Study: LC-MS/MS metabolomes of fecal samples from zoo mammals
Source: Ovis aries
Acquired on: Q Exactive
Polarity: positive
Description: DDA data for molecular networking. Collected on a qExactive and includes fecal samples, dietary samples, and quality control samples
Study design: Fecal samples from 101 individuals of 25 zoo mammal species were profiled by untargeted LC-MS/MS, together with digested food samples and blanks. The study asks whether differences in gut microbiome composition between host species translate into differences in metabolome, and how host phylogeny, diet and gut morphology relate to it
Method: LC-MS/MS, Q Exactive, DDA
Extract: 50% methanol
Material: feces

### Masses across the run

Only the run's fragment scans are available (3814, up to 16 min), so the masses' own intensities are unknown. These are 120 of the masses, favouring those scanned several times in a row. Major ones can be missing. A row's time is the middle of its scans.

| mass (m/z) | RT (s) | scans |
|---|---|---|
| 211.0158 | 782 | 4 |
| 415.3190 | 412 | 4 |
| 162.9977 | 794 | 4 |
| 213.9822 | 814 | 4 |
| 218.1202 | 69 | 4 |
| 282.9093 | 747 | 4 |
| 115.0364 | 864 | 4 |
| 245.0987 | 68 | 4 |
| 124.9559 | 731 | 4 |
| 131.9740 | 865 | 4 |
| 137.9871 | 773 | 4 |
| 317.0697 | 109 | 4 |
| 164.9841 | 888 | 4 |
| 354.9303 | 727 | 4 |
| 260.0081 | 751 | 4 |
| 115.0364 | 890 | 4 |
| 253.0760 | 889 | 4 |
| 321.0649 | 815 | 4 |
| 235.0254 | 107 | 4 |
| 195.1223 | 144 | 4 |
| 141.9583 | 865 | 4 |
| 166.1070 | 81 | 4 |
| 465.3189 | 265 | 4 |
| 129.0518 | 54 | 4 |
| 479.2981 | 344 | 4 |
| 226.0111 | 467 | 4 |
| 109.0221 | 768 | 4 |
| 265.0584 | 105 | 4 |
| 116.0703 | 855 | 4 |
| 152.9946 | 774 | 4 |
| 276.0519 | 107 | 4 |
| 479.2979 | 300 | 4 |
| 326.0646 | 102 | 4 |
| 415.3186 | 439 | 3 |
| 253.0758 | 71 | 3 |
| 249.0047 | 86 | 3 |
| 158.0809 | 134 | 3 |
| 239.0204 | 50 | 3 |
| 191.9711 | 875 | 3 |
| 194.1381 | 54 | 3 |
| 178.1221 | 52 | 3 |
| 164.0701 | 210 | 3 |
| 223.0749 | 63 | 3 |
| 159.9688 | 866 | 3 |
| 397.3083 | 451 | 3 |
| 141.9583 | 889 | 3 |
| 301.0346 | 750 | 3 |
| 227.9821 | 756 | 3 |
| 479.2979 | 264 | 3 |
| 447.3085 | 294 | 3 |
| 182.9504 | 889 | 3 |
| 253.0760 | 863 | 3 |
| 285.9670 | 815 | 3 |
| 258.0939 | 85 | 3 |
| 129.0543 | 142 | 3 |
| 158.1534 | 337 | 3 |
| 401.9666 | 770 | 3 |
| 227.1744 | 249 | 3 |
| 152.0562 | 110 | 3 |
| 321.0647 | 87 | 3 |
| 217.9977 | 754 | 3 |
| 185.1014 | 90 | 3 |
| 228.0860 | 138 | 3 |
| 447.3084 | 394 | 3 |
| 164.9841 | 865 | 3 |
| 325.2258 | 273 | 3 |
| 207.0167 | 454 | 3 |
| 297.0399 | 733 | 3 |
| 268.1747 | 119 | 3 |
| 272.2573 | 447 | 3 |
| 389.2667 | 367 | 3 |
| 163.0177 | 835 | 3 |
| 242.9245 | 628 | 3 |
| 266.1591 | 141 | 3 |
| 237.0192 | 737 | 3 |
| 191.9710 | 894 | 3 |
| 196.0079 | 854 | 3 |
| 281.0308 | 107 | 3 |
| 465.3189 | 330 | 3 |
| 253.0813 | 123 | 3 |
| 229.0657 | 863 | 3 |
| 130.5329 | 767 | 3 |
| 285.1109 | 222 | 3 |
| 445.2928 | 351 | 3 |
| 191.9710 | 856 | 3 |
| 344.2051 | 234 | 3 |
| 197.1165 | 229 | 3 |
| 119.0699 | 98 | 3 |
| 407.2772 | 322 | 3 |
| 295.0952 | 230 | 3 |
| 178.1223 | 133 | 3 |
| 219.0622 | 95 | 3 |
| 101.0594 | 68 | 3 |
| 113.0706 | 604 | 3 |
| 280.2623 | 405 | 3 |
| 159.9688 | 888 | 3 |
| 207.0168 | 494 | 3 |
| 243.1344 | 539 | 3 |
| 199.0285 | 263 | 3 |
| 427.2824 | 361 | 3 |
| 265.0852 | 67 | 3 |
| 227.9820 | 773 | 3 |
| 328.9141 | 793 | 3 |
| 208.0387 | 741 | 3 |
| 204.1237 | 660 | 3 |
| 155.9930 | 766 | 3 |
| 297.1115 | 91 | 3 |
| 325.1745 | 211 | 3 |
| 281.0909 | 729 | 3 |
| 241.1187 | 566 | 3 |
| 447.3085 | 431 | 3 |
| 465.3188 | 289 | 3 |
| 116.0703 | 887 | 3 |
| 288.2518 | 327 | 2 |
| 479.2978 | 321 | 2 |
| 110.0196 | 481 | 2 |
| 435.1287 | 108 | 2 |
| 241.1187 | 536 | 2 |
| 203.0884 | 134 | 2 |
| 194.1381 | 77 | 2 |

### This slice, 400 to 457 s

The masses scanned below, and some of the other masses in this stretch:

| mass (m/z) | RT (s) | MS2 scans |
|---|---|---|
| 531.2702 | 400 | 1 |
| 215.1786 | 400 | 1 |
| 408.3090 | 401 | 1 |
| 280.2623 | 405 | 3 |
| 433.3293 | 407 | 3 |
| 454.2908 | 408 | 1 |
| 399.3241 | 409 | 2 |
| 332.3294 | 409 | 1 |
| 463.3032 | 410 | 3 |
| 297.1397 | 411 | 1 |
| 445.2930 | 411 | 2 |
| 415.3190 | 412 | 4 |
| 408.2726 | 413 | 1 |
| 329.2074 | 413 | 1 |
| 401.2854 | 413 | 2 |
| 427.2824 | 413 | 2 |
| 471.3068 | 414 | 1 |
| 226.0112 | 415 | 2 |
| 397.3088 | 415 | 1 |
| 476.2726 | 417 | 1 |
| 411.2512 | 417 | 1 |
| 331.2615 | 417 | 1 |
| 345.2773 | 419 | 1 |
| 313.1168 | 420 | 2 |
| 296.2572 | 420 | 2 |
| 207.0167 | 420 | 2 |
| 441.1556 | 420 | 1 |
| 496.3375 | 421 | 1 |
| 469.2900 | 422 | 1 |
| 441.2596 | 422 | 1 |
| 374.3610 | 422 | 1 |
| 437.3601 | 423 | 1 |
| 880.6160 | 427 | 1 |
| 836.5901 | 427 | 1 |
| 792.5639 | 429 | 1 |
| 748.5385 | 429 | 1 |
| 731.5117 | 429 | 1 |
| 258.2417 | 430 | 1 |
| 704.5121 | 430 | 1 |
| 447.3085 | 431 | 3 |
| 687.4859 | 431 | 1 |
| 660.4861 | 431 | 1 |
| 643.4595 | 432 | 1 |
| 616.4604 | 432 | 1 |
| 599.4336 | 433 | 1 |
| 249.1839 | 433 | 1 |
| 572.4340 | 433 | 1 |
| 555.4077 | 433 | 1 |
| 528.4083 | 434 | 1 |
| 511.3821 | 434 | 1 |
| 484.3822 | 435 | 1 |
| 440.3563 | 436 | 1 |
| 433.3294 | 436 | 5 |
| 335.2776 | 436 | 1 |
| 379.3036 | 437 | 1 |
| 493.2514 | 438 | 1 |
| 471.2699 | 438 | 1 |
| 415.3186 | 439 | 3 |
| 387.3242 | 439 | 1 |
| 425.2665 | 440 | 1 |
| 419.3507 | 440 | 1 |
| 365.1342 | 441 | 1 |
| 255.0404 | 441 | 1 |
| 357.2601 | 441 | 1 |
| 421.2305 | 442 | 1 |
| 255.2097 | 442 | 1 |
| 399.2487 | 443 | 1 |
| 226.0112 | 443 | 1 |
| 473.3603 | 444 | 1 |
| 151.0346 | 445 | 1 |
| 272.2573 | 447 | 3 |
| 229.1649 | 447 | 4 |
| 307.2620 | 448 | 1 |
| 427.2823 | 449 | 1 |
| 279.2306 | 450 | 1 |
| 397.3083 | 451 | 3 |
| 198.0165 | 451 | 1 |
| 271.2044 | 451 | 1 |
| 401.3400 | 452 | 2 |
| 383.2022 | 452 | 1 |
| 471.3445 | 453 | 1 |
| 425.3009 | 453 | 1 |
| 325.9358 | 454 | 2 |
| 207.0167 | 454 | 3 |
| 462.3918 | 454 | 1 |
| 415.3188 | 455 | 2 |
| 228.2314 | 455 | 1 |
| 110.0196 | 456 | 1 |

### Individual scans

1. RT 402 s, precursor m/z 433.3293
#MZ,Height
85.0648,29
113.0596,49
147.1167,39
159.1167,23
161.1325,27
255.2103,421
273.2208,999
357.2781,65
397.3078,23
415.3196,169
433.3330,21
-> The ion is C27H45O4+.
Assigned peaks: 433.3330 = C27H45O4+ precursor; 415.3196 = C27H43O3+; 357.2781 = C24H37O2+; 273.2208 = C19H29O+; 255.2103 = C19H27+; 113.0596 = C6H9O2+

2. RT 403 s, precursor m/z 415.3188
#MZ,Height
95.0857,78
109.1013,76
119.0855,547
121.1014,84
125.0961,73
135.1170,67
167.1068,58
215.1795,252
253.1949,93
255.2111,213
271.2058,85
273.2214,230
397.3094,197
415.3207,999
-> The ion is C27H43O3+.
Assigned peaks: 415.3207 = C27H43O3+ precursor; 397.3094 = C27H41O2+; 273.2214 = C19H29O+; 271.2058 = C19H27O+; 255.2111 = C19H27+; 253.1949 = C19H25+; 215.1795 = C16H23+; 167.1068 = C10H15O2+; 135.1170 = C10H15+; 125.0961 = C8H13O+; 121.1014 = C9H13+; 119.0855 = C9H11+; 109.1013 = C8H13+; 95.0857 = C7H11+

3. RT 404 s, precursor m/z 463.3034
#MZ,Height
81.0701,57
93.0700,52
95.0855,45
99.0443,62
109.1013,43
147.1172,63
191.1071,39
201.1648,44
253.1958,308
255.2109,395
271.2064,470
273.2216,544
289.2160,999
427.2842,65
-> The ion is C27H43O6+. Class: Steroids and steroid derivatives.
Assigned peaks: 427.2842 = C27H39O4+; 289.2160 = C19H29O2+; 273.2216 = C19H29O+; 271.2064 = C19H27O+; 255.2109 = C19H27+; 253.1958 = C19H25+; 147.1172 = C11H15+; 109.1013 = C8H13+; 99.0443 = C5H7O2+; 95.0855 = C7H11+; 93.0700 = C7H9+; 81.0701 = C6H9+

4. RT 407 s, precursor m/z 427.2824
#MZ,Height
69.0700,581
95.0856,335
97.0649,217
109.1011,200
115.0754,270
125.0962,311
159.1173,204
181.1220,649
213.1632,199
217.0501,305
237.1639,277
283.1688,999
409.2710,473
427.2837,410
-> The ion is C27H39O4+.
Assigned peaks: 427.2837 = C27H39O4+ precursor; 283.1688 = C19H23O2+; 237.1639 = C18H21+; 217.0501 = C12H9O4+; 213.1632 = C16H21+; 181.1220 = C11H17O2+; 159.1173 = C12H15+; 125.0962 = C8H13O+; 115.0754 = C6H11O2+; 109.1011 = C8H13+; 97.0649 = C6H9O+; 95.0856 = C7H11+; 69.0700 = C5H9+

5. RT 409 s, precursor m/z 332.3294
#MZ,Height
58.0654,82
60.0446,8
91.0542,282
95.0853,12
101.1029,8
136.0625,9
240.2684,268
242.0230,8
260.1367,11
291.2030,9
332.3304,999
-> The ion is C23H42N+. Class: Benzene and substituted derivatives.
Assigned peaks: 332.3304 = C23H42N+ precursor; 240.2684 = C16H34N+; 95.0853 = C7H11+; 91.0542 = C7H7+; 58.0654 = C3H8N+

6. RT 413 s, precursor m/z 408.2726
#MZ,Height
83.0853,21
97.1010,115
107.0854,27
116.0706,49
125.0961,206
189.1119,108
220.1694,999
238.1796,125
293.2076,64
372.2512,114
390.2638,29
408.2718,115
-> Likely formula C23H37NO5 ([M+H]+, ion C23H38NO5+).
Assigned peaks: 408.2718 = C23H38NO5+ precursor; 238.1796 = C14H24NO2+; 220.1694 = C14H22NO+; 189.1119 = C9H17O4+; 125.0961 = C8H13O+; 116.0706 = C5H10NO2+; 97.1010 = C7H13+

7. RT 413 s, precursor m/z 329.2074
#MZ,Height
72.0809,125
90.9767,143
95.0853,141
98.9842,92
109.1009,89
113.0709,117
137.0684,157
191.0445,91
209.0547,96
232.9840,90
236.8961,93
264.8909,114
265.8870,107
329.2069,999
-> The ion is C19H30NaO3+. Another ion of the same compound would help confirm this.

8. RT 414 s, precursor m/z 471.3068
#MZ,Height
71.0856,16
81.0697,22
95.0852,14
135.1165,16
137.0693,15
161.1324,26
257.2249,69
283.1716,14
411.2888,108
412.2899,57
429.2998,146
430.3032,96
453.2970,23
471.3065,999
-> Likely formula C27H44O5 ([M+Na]+, ion C27H44NaO5+). Class: Steroids and steroid derivatives.
Assigned peaks: 471.3065 = C27H44NaO5+ precursor; 453.2970 = C27H42NaO4+; 429.2998 = C27H41O4+; 411.2888 = C27H39O3+; 161.1324 = C12H17+; 135.1165 = C10H15+; 95.0852 = C7H11+; 81.0697 = C6H9+; 71.0856 = C5H11+

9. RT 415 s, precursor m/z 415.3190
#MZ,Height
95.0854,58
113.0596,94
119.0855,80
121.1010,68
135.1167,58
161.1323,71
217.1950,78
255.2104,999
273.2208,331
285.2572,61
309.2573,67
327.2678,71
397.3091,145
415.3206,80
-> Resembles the [M+H-H2O]+ spectrum of Tigogenin (CC1CCC2(OC1)OC1CC3C4CCC5CC(O)CCC5(C)C4CCC3(C)C1C2C, m/z 399.3258); the precursor differs by +O. Ion formula C27H43O3+. The formula is firmer than the structure.
Assigned peaks: 415.3206 = C27H43O3+ precursor; 397.3091 = C27H41O2+; 285.2572 = C21H33+; 255.2104 = C19H27+; 217.1950 = C16H25+; 161.1323 = C12H17+; 135.1167 = C10H15+; 121.1010 = C9H13+; 119.0855 = C9H11+; 113.0596 = C6H9O2+; 95.0854 = C7H11+

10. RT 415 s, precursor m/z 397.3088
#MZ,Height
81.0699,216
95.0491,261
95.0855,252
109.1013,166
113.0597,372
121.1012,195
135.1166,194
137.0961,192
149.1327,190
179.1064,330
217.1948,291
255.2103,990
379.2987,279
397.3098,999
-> The ion is C27H41O2+.
Assigned peaks: 397.3098 = C27H41O2+ precursor; 379.2987 = C27H39O+; 255.2103 = C19H27+; 217.1948 = C16H25+; 179.1064 = C11H15O2+; 149.1327 = C11H17+; 137.0961 = C9H13O+; 135.1166 = C10H15+; 121.1012 = C9H13+; 113.0597 = C6H9O2+; 109.1013 = C8H13+; 95.0855 = C7H11+; 95.0491 = C6H7O+; 81.0699 = C6H9+

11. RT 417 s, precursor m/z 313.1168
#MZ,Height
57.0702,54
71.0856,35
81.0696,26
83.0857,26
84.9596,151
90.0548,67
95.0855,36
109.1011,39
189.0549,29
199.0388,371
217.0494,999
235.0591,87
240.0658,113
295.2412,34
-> Formula C17H16N2O4 ([M+H]+), rings plus double bonds: 11. No structure assigned.
Assigned peaks: 240.0658 = C14H10NO3+; 217.0494 = C12H9O4+; 199.0388 = C12H7O3+; 90.0548 = C3H8NO2+; 57.0702 = C4H9+

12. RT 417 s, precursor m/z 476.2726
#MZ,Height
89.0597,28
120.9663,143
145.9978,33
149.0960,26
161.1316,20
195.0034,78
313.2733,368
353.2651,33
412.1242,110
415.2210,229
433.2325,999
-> C21H44NO7P, seen as [M+Na]+: LPE 16:0. (lysophosphatidylethanolamine).
Assigned peaks: 433.2325 = C19H39NaO7P+; 415.2210 = C19H37NaO6P+; 353.2651 = C19H38NaO4+; 313.2733 = C19H37O3+; 195.0034 = C3H9NaO6P+; 145.9978 = C2H6NNaO3P+

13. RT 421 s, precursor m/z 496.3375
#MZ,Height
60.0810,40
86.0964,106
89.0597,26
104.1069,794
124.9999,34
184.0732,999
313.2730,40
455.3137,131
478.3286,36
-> [M+H]+ of LPC 16:0, C24H50NO7P (rule-based lipid annotation).
Assigned peaks: 455.3137 = C22H48O7P+; 184.0732 = C5H15NO4P+; 104.1069 = C5H14NO+; 86.0964 = C5H12N+; 60.0810 = C3H10N+

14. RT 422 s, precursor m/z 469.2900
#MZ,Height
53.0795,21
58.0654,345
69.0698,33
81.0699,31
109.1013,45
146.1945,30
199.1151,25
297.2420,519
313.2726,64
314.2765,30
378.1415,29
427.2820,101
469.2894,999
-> Likely formula C27H42O5 ([M+Na]+, ion C27H42NaO5+). Another ion of the same compound would help confirm this.
Assigned peaks: 469.2894 = C27H42NaO5+ precursor; 427.2820 = C25H40NaO4+; 313.2726 = C19H37O3+; 297.2420 = C18H33O3+; 109.1013 = C8H13+; 81.0699 = C6H9+; 69.0698 = C5H9+

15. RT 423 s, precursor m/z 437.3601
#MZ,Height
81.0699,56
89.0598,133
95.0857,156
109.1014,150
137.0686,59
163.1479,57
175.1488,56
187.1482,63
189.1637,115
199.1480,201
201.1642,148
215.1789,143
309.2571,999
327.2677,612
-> Likely formula C27H48O4 ([M+H]+, ion C27H49O4+). Some main peaks are unassigned, so the spectrum may be mixed.

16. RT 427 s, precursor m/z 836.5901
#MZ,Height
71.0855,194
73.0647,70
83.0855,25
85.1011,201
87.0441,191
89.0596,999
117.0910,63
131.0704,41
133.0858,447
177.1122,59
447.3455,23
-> Likely formula C40H82O16 ([M+NH4]+, ion C40H86NO16+). Class: Organooxygen compounds.
Assigned peaks: 177.1122 = C8H17O4+; 133.0858 = C6H13O3+; 131.0704 = C6H11O3+; 117.0910 = C6H13O2+; 89.0596 = C4H9O2+; 87.0441 = C4H7O2+; 85.1011 = C6H13+; 73.0647 = C4H9O+; 71.0855 = C5H11+
Chance of each structure for C40H82O16 [M+NH4]+: CCCCCCCCCCOCCOCCOCCOCCOCCOCCOCCOCCOCCOCCOCCOCCOCCOCCOCCO: 0.48; other: 0.52

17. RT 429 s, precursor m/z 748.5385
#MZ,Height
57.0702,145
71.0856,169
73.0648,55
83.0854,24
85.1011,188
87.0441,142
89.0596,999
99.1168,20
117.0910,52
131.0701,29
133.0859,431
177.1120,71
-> [M+NH4]+ of C36H74O14; a weak lead is CCCCCCCCCCOCCOCCOCCOCCOCCOCCOCCOCCOCCOCCOCCOCCOCCO or something close to it. Class: Organooxygen compounds.
Assigned peaks: 177.1120 = C8H17O4+; 133.0859 = C6H13O3+; 117.0910 = C6H13O2+; 89.0596 = C4H9O2+; 87.0441 = C4H7O2+; 85.1011 = C6H13+; 73.0648 = C4H9O+; 71.0856 = C5H11+; 57.0702 = C4H9+

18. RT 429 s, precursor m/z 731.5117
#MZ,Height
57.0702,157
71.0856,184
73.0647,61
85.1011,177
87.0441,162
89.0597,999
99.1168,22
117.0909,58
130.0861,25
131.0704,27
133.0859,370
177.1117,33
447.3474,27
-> Elutes with scan 17, and the two masses fit one molecule, C36H74O14, as [M+NH4]+ there and [M+H]+ here. The ion is then C36H75O14+.
Assigned peaks: 133.0859 = C6H13O3+; 117.0909 = C6H13O2+; 89.0597 = C4H9O2+; 87.0441 = C4H7O2+; 85.1011 = C6H13+; 73.0647 = C4H9O+; 71.0856 = C5H11+; 57.0702 = C4H9+

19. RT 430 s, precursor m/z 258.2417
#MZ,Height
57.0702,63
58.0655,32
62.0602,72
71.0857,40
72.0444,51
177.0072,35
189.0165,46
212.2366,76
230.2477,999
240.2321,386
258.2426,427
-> Likely formula C15H31NO2 ([M+H]+, ion C15H32NO2+). Class: Carboxylic acids and derivatives.
Assigned peaks: 258.2426 = C15H32NO2+ precursor; 240.2321 = C15H30NO+; 230.2477 = C14H32NO+; 212.2366 = C14H30N+; 72.0444 = C3H6NO+; 62.0602 = C2H8NO+; 57.0702 = C4H9+
Chance of each structure for C15H31NO2 [M+H]+: CCCCCCCCCCCCN(C=O)CCO (in silico): 0.20; other: 0.80

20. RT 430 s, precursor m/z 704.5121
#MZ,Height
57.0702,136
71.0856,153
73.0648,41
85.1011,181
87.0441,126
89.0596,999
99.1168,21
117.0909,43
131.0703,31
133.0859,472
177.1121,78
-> [M+NH4]+ of C34H70O13; a weak lead is CCCCCCCCCCOCCOCCOCCOCCOCCOCCOCCOCCOCCOCCOCCOCCO or something close to it. Class: Organooxygen compounds.
Assigned peaks: 177.1121 = C8H17O4+; 133.0859 = C6H13O3+; 117.0909 = C6H13O2+; 89.0596 = C4H9O2+; 87.0441 = C4H7O2+; 85.1011 = C6H13+; 73.0648 = C4H9O+; 71.0856 = C5H11+; 57.0702 = C4H9+

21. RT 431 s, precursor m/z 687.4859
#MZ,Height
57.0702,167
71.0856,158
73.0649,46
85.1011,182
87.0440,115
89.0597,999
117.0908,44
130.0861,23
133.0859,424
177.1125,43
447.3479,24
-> Appears at about the same time as scan 20, and the two masses fit one molecule, C34H70O13, as [M+NH4]+ there and [M+H]+ here. That would make the ion C34H71O13+.
Assigned peaks: 177.1125 = C8H17O4+; 133.0859 = C6H13O3+; 117.0908 = C6H13O2+; 89.0597 = C4H9O2+; 87.0440 = C4H7O2+; 85.1011 = C6H13+; 73.0649 = C4H9O+; 71.0856 = C5H11+; 57.0702 = C4H9+

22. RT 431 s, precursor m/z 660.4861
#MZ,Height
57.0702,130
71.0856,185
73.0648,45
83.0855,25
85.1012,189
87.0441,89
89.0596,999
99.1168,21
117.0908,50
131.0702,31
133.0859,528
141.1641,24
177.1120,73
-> [M+NH4]+ of C32H66O12; a weak lead is CCCCCCCCCCOCCOCCOCCOCCOCCOCCOCCOCCOCCOCCOCCO or something close to it. Class: Organooxygen compounds.
Assigned peaks: 177.1120 = C8H17O4+; 133.0859 = C6H13O3+; 117.0908 = C6H13O2+; 89.0596 = C4H9O2+; 87.0441 = C4H7O2+; 85.1012 = C6H13+; 73.0648 = C4H9O+; 71.0856 = C5H11+; 57.0702 = C4H9+

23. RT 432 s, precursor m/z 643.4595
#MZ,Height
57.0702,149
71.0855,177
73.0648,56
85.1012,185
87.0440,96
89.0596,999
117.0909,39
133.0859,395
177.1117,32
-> Appears at about the same time as scan 22, and the two masses fit one molecule, C32H66O12, as [M+NH4]+ there and [M+H]+ here. The ion is then C32H67O12+.
Assigned peaks: 133.0859 = C6H13O3+; 89.0596 = C4H9O2+; 87.0440 = C4H7O2+; 85.1012 = C6H13+; 73.0648 = C4H9O+; 71.0855 = C5H11+; 57.0702 = C4H9+

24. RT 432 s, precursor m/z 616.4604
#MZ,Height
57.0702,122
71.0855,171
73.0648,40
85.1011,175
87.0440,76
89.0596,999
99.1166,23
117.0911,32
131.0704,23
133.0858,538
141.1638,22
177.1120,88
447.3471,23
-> Likely formula C30H62O11 ([M+NH4]+, ion C30H66NO11+). Class: Organooxygen compounds.
Assigned peaks: 177.1120 = C8H17O4+; 133.0858 = C6H13O3+; 89.0596 = C4H9O2+; 87.0440 = C4H7O2+; 85.1011 = C6H13+; 73.0648 = C4H9O+; 71.0855 = C5H11+; 57.0702 = C4H9+
Chance of each structure for C30H62O11 [M+NH4]+: CCCCCCCCCCOCCOCCOCCOCCOCCOCCOCCOCCOCCOCCO: 0.46; other: 0.54

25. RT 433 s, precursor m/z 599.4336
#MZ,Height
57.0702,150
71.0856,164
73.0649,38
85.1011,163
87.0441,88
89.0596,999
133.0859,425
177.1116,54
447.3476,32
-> Comes out with scan 24, and the two masses fit one molecule, C30H62O11, as [M+NH4]+ there and [M+H]+ here. [M+H]+ of C30H62O11; a weak lead is CCCCCCCCCCOCCOCCOCCOCCOCCOCCOCCOCCOCCOCCO or something close to it. Class: Organooxygen compounds.
Assigned peaks: 177.1116 = C8H17O4+; 133.0859 = C6H13O3+; 89.0596 = C4H9O2+; 87.0441 = C4H7O2+; 85.1011 = C6H13+; 71.0856 = C5H11+; 57.0702 = C4H9+

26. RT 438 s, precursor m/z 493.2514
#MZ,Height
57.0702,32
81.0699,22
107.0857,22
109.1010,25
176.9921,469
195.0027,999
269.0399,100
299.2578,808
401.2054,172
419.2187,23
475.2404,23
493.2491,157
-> [M+Na]+ of LPG 15:0, C21H43O9P.
Assigned peaks: 493.2491 = C21H43NaO9P+ precursor; 401.2054 = C18H35NaO6P+; 299.2578 = C18H35O3+; 269.0399 = C6H15NaO8P+; 195.0027 = C3H9NaO6P+; 176.9921 = C3H7NaO5P+

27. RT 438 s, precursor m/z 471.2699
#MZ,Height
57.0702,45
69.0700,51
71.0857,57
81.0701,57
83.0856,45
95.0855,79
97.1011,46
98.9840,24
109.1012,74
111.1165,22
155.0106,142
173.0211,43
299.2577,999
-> Comes out with scan 26, and the two masses fit one molecule, C21H43O9P, as [M+Na]+ there and [M+H]+ here. [M+H]+ of LPG 15:0, C21H43O9P.
Assigned peaks: 299.2577 = C18H35O3+; 173.0211 = C3H10O6P+; 155.0106 = C3H8O5P+; 109.1012 = C8H13+; 97.1011 = C7H13+; 95.0855 = C7H11+; 83.0856 = C6H11+; 81.0701 = C6H9+; 71.0857 = C5H11+; 69.0700 = C5H9+; 57.0702 = C4H9+

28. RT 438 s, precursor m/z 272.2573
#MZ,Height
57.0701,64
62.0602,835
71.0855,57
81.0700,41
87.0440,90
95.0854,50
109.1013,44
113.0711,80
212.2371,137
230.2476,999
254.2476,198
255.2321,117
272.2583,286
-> Lipid: NAE 14:0 (C16H33NO2, [M+H]+).
Assigned peaks: 272.2583 = C16H34NO2+ precursor; 255.2321 = C16H31O2+; 254.2476 = C16H32NO+; 230.2476 = C14H32NO+; 212.2371 = C14H30N+; 109.1013 = C8H13+; 95.0854 = C7H11+; 87.0440 = C4H7O2+; 81.0700 = C6H9+; 71.0855 = C5H11+; 62.0602 = C2H8NO+; 57.0701 = C4H9+

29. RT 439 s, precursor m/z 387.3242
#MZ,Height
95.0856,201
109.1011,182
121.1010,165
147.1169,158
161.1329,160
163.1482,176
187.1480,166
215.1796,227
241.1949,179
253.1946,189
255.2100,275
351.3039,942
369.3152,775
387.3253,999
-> Likely formula C26H46O4 ([M+H-2H2O]+, ion C26H43O2+). Class: Steroids and steroid derivatives.
Assigned peaks: 387.3253 = C26H43O2+ precursor; 369.3152 = C26H41O+; 351.3039 = C26H39+; 255.2100 = C19H27+; 241.1949 = C18H25+; 215.1796 = C16H23+; 187.1480 = C14H19+; 163.1482 = C12H19+; 161.1329 = C12H17+; 147.1169 = C11H15+; 121.1010 = C9H13+; 109.1011 = C8H13+; 95.0856 = C7H11+
Chance of each structure: CCC(O)CCC(C)C1CCC2C3C(O)CC4CC(O)CCC4(C)C3CC(O)C12C as [M+H-2H2O]+: 0.15; CC(CCC(C)(C)O)C1CCC2C3C(O)CC4CC(O)CCC4(C)C3CC(O)C12C as [M+H-2H2O]+: 0.15; C=C(C)CCC(C)C1CCC2C3C(O)CC4CC(O)CCC4(C)C3CC(O)C12C as [M+H-H2O]+: 0.07; other: 0.63

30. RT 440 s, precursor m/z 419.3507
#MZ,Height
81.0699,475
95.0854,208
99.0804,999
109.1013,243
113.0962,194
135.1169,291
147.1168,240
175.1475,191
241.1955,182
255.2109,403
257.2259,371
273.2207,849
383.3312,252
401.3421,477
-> The ion is C27H47O3+. Class: Steroids and steroid derivatives.
Assigned peaks: 401.3421 = C27H45O2+; 383.3312 = C27H43O+; 273.2207 = C19H29O+; 257.2259 = C19H29+; 175.1475 = C13H19+; 147.1168 = C11H15+; 135.1169 = C10H15+; 113.0962 = C7H13O+; 109.1013 = C8H13+; 99.0804 = C6H11O+; 95.0854 = C7H11+; 81.0699 = C6H9+

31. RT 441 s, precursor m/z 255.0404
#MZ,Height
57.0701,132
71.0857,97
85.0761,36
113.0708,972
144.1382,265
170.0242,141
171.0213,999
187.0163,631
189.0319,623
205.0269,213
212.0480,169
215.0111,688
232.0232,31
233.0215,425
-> Small ions: 57.0701 C4H9+. No confident formula. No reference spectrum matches.

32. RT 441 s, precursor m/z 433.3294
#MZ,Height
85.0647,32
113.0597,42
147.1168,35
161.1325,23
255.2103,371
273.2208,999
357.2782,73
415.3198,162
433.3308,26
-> The ion is C27H45O4+.
Assigned peaks: 433.3308 = C27H45O4+ precursor; 415.3198 = C27H43O3+; 357.2782 = C24H37O2+; 273.2208 = C19H29O+; 255.2103 = C19H27+; 113.0597 = C6H9O2+

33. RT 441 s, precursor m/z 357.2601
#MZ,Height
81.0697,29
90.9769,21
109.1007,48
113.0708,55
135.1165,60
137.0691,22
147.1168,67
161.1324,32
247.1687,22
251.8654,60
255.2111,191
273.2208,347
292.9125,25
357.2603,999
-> The ion is C18H38NaO5+. Another ion of the same compound would help confirm this.

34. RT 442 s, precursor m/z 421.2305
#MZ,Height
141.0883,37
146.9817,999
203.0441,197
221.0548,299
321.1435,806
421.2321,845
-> Likely formula C18H39O7P ([M+Na]+, ion C18H39NaO7P+). Class: Organic phosphoric acids and derivatives.
Assigned peaks: 421.2321 = C18H39NaO7P+ precursor; 321.1435 = C12H27NaO6P+; 221.0548 = C6H15NaO5P+; 203.0441 = C6H13NaO4P+; 146.9817 = C2H5NaO4P+
Chance of each structure for C18H39O7P [M+Na]+: Tri(butoxyethyl)phosphate, CCCCOCCOP(=O)(OCCOCCCC)OCCOCCCC: 0.17; other: 0.83

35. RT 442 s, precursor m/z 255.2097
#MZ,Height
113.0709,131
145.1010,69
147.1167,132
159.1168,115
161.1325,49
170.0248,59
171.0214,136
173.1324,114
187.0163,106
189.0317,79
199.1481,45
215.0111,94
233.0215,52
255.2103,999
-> The ion is C19H27+. A better scan would help confirm this.
Assigned peaks: 255.2103 = C19H27+ precursor; 199.1481 = C15H19+; 173.1324 = C13H17+; 161.1325 = C12H17+; 159.1168 = C12H15+; 147.1167 = C11H15+; 145.1010 = C11H13+

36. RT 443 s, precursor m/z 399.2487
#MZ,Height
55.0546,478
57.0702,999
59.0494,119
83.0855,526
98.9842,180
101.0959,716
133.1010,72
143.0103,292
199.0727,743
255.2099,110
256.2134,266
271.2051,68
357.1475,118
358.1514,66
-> Elutes with scan 34, and the two masses fit one molecule, C18H39O7P, as [M+Na]+ there and [M+H]+ here. [M+H]+ of C18H39O7P. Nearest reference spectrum Tri(butoxyethyl)phosphate, CCCCOCCOP(=O)(OCCOCCCC)OCCOCCCC; the fit is partial, so an isomer is as likely. Belongs to Organic acids and derivatives / Organic phosphoric acids and derivatives.
Assigned peaks: 199.0727 = C6H16O5P+; 143.0103 = C2H8O5P+; 101.0959 = C6H13O+; 98.9842 = H4O4P+; 83.0855 = C6H11+; 59.0494 = C3H7O+; 57.0702 = C4H9+; 55.0546 = C4H7+

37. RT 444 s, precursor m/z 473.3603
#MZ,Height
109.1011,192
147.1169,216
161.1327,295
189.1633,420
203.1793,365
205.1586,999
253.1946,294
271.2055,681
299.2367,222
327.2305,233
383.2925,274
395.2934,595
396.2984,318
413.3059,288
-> Likely Maslinic acid, CC1(C)CCC2(C(=O)O)CCC3(C)C(=CCC4C5(C)CC(O)C(O)C(C)(C)C5CCC43C)C2C1 or a close isomer (C30H48O4, [M+H]+). Class: Prenol lipids.
Assigned peaks: 413.3059 = C27H41O3+; 395.2934 = C27H39O2+; 327.2305 = C22H31O2+; 299.2367 = C21H31O+; 271.2055 = C19H27O+; 253.1946 = C19H25+; 205.1586 = C14H21O+; 203.1793 = C15H23+; 189.1633 = C14H21+; 161.1327 = C12H17+; 147.1169 = C11H15+; 109.1011 = C8H13+
Chance of each structure for C30H48O4 [M+H]+: Maslinic acid, CC1(C)CCC2(C(=O)O)CCC3(C)C(=CCC4C5(C)CC(O)C(O)C(C)(C)C5CCC43C)C2C1: 0.46; Corosolic acid, CC1CCC2(C(=O)O)CCC3(C)C(=CCC4C5(C)CC(O)C(O)C(C)(C)C5CCC43C)C2C1C: 0.08; Triptotriterpenic acid A, CC1(C(=O)O)CC(O)C2(C)CCC3(C)C(=CCC4C5(C)CCC(O)C(C)(C)C5CCC43C)C2C1: 0.05; Triptotriterpenic acid C, CC1C(C(=O)O)CC(O)C2(C)CCC3(C)C(=CCC4C5(C)CCC(O)C(C)(C)C5CCC43C)C12: 0.04; other: 0.37

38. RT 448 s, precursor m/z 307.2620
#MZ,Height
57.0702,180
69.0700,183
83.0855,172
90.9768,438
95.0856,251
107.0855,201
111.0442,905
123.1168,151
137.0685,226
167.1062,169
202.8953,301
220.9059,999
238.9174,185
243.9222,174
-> Likely formula C20H34O2 ([M+H]+, ion C20H35O2+). Some main peaks are unassigned, so the spectrum may be mixed.

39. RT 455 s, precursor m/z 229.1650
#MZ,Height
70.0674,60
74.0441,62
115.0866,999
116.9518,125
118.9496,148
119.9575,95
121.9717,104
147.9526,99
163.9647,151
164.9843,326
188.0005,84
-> The ion is C10H21N4O2+.
Assigned peaks: 115.0866 = C5H11N2O+

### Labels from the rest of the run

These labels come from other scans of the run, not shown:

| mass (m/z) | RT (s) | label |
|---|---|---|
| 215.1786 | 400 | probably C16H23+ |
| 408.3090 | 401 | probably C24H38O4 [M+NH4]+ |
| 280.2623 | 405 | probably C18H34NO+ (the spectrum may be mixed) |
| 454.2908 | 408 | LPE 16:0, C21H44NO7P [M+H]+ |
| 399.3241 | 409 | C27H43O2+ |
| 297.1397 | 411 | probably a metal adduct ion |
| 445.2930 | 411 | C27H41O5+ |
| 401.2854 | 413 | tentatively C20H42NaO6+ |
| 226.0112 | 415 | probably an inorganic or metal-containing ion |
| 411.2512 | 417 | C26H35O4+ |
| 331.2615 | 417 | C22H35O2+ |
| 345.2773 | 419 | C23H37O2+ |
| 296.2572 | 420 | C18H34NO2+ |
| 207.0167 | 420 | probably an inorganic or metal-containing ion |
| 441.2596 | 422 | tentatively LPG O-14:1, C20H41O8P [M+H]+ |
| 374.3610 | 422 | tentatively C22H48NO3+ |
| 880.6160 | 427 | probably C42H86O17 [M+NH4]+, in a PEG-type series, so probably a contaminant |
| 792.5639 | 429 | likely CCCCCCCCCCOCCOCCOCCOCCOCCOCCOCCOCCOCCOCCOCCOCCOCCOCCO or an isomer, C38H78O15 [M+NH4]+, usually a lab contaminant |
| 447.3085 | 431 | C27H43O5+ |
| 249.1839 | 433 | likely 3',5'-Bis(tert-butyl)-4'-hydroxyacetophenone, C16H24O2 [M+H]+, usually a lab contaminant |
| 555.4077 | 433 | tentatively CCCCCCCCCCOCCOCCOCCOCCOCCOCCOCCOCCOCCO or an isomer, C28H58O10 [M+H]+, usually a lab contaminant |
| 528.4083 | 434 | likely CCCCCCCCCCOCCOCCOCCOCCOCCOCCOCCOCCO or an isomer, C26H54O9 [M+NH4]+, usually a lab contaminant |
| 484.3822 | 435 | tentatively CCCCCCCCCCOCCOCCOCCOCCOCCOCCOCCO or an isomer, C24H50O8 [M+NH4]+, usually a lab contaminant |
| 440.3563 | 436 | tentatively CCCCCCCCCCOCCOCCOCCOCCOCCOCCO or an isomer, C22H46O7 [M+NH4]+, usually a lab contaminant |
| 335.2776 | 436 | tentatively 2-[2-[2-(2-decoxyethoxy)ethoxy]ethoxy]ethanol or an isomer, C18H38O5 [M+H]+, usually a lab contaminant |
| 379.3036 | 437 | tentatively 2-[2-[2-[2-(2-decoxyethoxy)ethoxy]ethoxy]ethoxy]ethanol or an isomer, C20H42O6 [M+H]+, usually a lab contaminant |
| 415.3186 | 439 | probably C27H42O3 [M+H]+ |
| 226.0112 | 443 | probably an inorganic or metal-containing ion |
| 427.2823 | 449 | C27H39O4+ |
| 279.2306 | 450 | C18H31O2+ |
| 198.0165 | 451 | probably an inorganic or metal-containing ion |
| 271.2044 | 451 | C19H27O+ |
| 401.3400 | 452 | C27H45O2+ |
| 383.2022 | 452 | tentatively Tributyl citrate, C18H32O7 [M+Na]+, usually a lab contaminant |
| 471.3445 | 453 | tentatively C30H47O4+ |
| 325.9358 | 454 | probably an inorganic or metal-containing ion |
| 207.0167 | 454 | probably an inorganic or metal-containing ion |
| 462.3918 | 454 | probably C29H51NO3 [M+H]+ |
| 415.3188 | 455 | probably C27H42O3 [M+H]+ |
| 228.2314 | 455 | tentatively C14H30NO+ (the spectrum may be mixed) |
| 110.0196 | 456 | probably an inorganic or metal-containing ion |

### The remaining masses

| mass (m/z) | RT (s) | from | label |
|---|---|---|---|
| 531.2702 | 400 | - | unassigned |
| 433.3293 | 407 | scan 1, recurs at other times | C27H45O4+ (perhaps background, or a peak's tail) |
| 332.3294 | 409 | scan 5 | C23H42N+ |
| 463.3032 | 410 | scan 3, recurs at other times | C27H43O6+ (perhaps background, or a peak's tail) |
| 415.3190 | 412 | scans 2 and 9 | C27H43O3+ |
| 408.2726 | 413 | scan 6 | probably C23H37NO5 [M+H]+ |
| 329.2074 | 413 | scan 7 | probably C19H30NaO3+ |
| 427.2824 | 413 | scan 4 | C27H39O4+ |
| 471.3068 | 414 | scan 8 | probably C27H44O5 [M+Na]+ |
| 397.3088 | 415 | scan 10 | C27H41O2+ |
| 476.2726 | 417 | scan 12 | putatively LPE 16:0, C21H44NO7P [M+Na]+ |
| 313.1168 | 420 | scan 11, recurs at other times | probably C17H16N2O4 [M+H]+ (perhaps background, or a peak's tail) |
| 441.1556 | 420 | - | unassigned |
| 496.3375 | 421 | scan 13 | LPC 16:0, C24H50NO7P [M+H]+ |
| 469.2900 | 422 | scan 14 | probably C27H42O5 [M+Na]+ |
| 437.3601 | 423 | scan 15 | probably C27H48O4 [M+H]+ (the spectrum may be mixed) |
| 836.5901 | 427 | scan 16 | probably C40H82O16 [M+NH4]+, in a PEG-type series, so probably a contaminant |
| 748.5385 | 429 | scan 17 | tentatively CCCCCCCCCCOCCOCCOCCOCCOCCOCCOCCOCCOCCOCCOCCOCCOCCO or an isomer, C36H74O14 [M+NH4]+, usually a lab contaminant |
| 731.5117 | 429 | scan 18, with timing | probably [M+H]+ of the molecule that gives 748.5385 (C36H74O14), usually a lab contaminant |
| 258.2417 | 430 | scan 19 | probably C15H31NO2 [M+H]+ |
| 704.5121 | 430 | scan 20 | tentatively CCCCCCCCCCOCCOCCOCCOCCOCCOCCOCCOCCOCCOCCOCCOCCO or an isomer, C34H70O13 [M+NH4]+, usually a lab contaminant |
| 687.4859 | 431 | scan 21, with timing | probably [M+H]+ of the molecule that gives 704.5121 (C34H70O13), usually a lab contaminant |
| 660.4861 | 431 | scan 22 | tentatively CCCCCCCCCCOCCOCCOCCOCCOCCOCCOCCOCCOCCOCCOCCO or an isomer, C32H66O12 [M+NH4]+, usually a lab contaminant |
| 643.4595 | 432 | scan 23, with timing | probably [M+H]+ of the molecule that gives 660.4861 (tentatively CCCCCCCCCCOCCOCCOCCOCCOCCOCCOCCOCCOCCOCCOCCO or an isomer), usually a lab contaminant |
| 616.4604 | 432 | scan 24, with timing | probably [M+NH4]+ of the molecule that gives 599.4336 (tentatively CCCCCCCCCCOCCOCCOCCOCCOCCOCCOCCOCCOCCOCCO or an isomer), usually a lab contaminant |
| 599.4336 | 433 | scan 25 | tentatively CCCCCCCCCCOCCOCCOCCOCCOCCOCCOCCOCCOCCOCCO or an isomer, C30H62O11 [M+H]+, usually a lab contaminant |
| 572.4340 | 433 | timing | probably [M+NH4]+ of the molecule that gives 555.4077 (tentatively CCCCCCCCCCOCCOCCOCCOCCOCCOCCOCCOCCOCCO or an isomer), usually a lab contaminant |
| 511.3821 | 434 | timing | probably [M+H]+ of the molecule that gives 528.4083 (likely CCCCCCCCCCOCCOCCOCCOCCOCCOCCOCCOCCO or an isomer), usually a lab contaminant |
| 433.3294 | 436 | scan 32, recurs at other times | C27H45O4+ (perhaps background, or a peak's tail) |
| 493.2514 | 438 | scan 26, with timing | probably [M+Na]+ of the molecule that gives 471.2699 (LPG 15:0) |
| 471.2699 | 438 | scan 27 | LPG 15:0, C21H43O9P [M+H]+ |
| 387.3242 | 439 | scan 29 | probably C26H46O4 [M+H-2H2O]+ |
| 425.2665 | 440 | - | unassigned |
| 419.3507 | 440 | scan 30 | C27H47O3+ |
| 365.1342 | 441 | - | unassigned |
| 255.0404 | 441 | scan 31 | unassigned |
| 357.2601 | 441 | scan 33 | probably C18H38NaO5+ |
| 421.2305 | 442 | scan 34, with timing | probably [M+Na]+ of the molecule that gives 399.2487 (tentatively Tri(butoxyethyl)phosphate or an isomer), usually a lab contaminant |
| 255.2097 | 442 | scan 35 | probably C19H27+ |
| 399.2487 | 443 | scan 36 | tentatively Tri(butoxyethyl)phosphate or an isomer, C18H39O7P [M+H]+, usually a lab contaminant |
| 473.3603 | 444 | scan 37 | likely Maslinic acid or an isomer, C30H48O4 [M+H]+ |
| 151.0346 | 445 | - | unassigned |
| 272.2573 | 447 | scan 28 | NAE 14:0, C16H33NO2 [M+H]+ |
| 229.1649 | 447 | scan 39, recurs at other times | C10H21N4O2+ (perhaps background, or a peak's tail) |
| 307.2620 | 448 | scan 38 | probably C20H34O2 [M+H]+ (the spectrum may be mixed) |
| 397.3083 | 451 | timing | probably [M+H-H2O]+ of the molecule that gives 415.3188 (C27H42O3) |
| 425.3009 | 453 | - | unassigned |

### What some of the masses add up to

- At 429 s, 2 masses probably come from one molecule, tentatively CCCCCCCCCCOCCOCCOCCOCCOCCOCCOCCOCCOCCOCCOCCOCCOCCO or an isomer (C36H74O14), usually a lab contaminant: 748.5385 [M+NH4]+ and 731.5117 [M+H]+.
- At 430 s, 2 masses probably come from one molecule, tentatively CCCCCCCCCCOCCOCCOCCOCCOCCOCCOCCOCCOCCOCCOCCOCCO or an isomer (C34H70O13), usually a lab contaminant: 704.5121 [M+NH4]+ and 687.4859 [M+H]+.
- At 431 s, 2 masses probably come from one molecule, tentatively CCCCCCCCCCOCCOCCOCCOCCOCCOCCOCCOCCOCCOCCOCCO or an isomer (C32H66O12), usually a lab contaminant: 660.4861 [M+NH4]+ and 643.4595 [M+H]+.
- At 433 s, 2 masses probably come from one molecule, tentatively CCCCCCCCCCOCCOCCOCCOCCOCCOCCOCCOCCOCCOCCO or an isomer (C30H62O11), usually a lab contaminant: 599.4336 [M+H]+ and 616.4604 [M+NH4]+.
- At 433 s, 2 masses probably come from one molecule, tentatively CCCCCCCCCCOCCOCCOCCOCCOCCOCCOCCOCCOCCO or an isomer (C28H58O10), usually a lab contaminant: 555.4077 [M+H]+ and 572.4340 [M+NH4]+.
- At 434 s, 2 masses probably come from one molecule, likely CCCCCCCCCCOCCOCCOCCOCCOCCOCCOCCOCCO or an isomer (C26H54O9), usually a lab contaminant: 528.4083 [M+NH4]+ and 511.3821 [M+H]+.
- At 438 s, 2 masses probably come from one molecule, LPG 15:0 (C21H43O9P): 471.2699 [M+H]+ and 493.2514 [M+Na]+.
- At 443 s, 2 masses probably come from one molecule, tentatively Tri(butoxyethyl)phosphate or an isomer (C18H39O7P), usually a lab contaminant: 399.2487 [M+H]+ and 421.2305 [M+Na]+.
- At 455 s, 2 masses probably come from one molecule, C27H42O3: 415.3188 [M+H]+ and 397.3083 [M+H-H2O]+.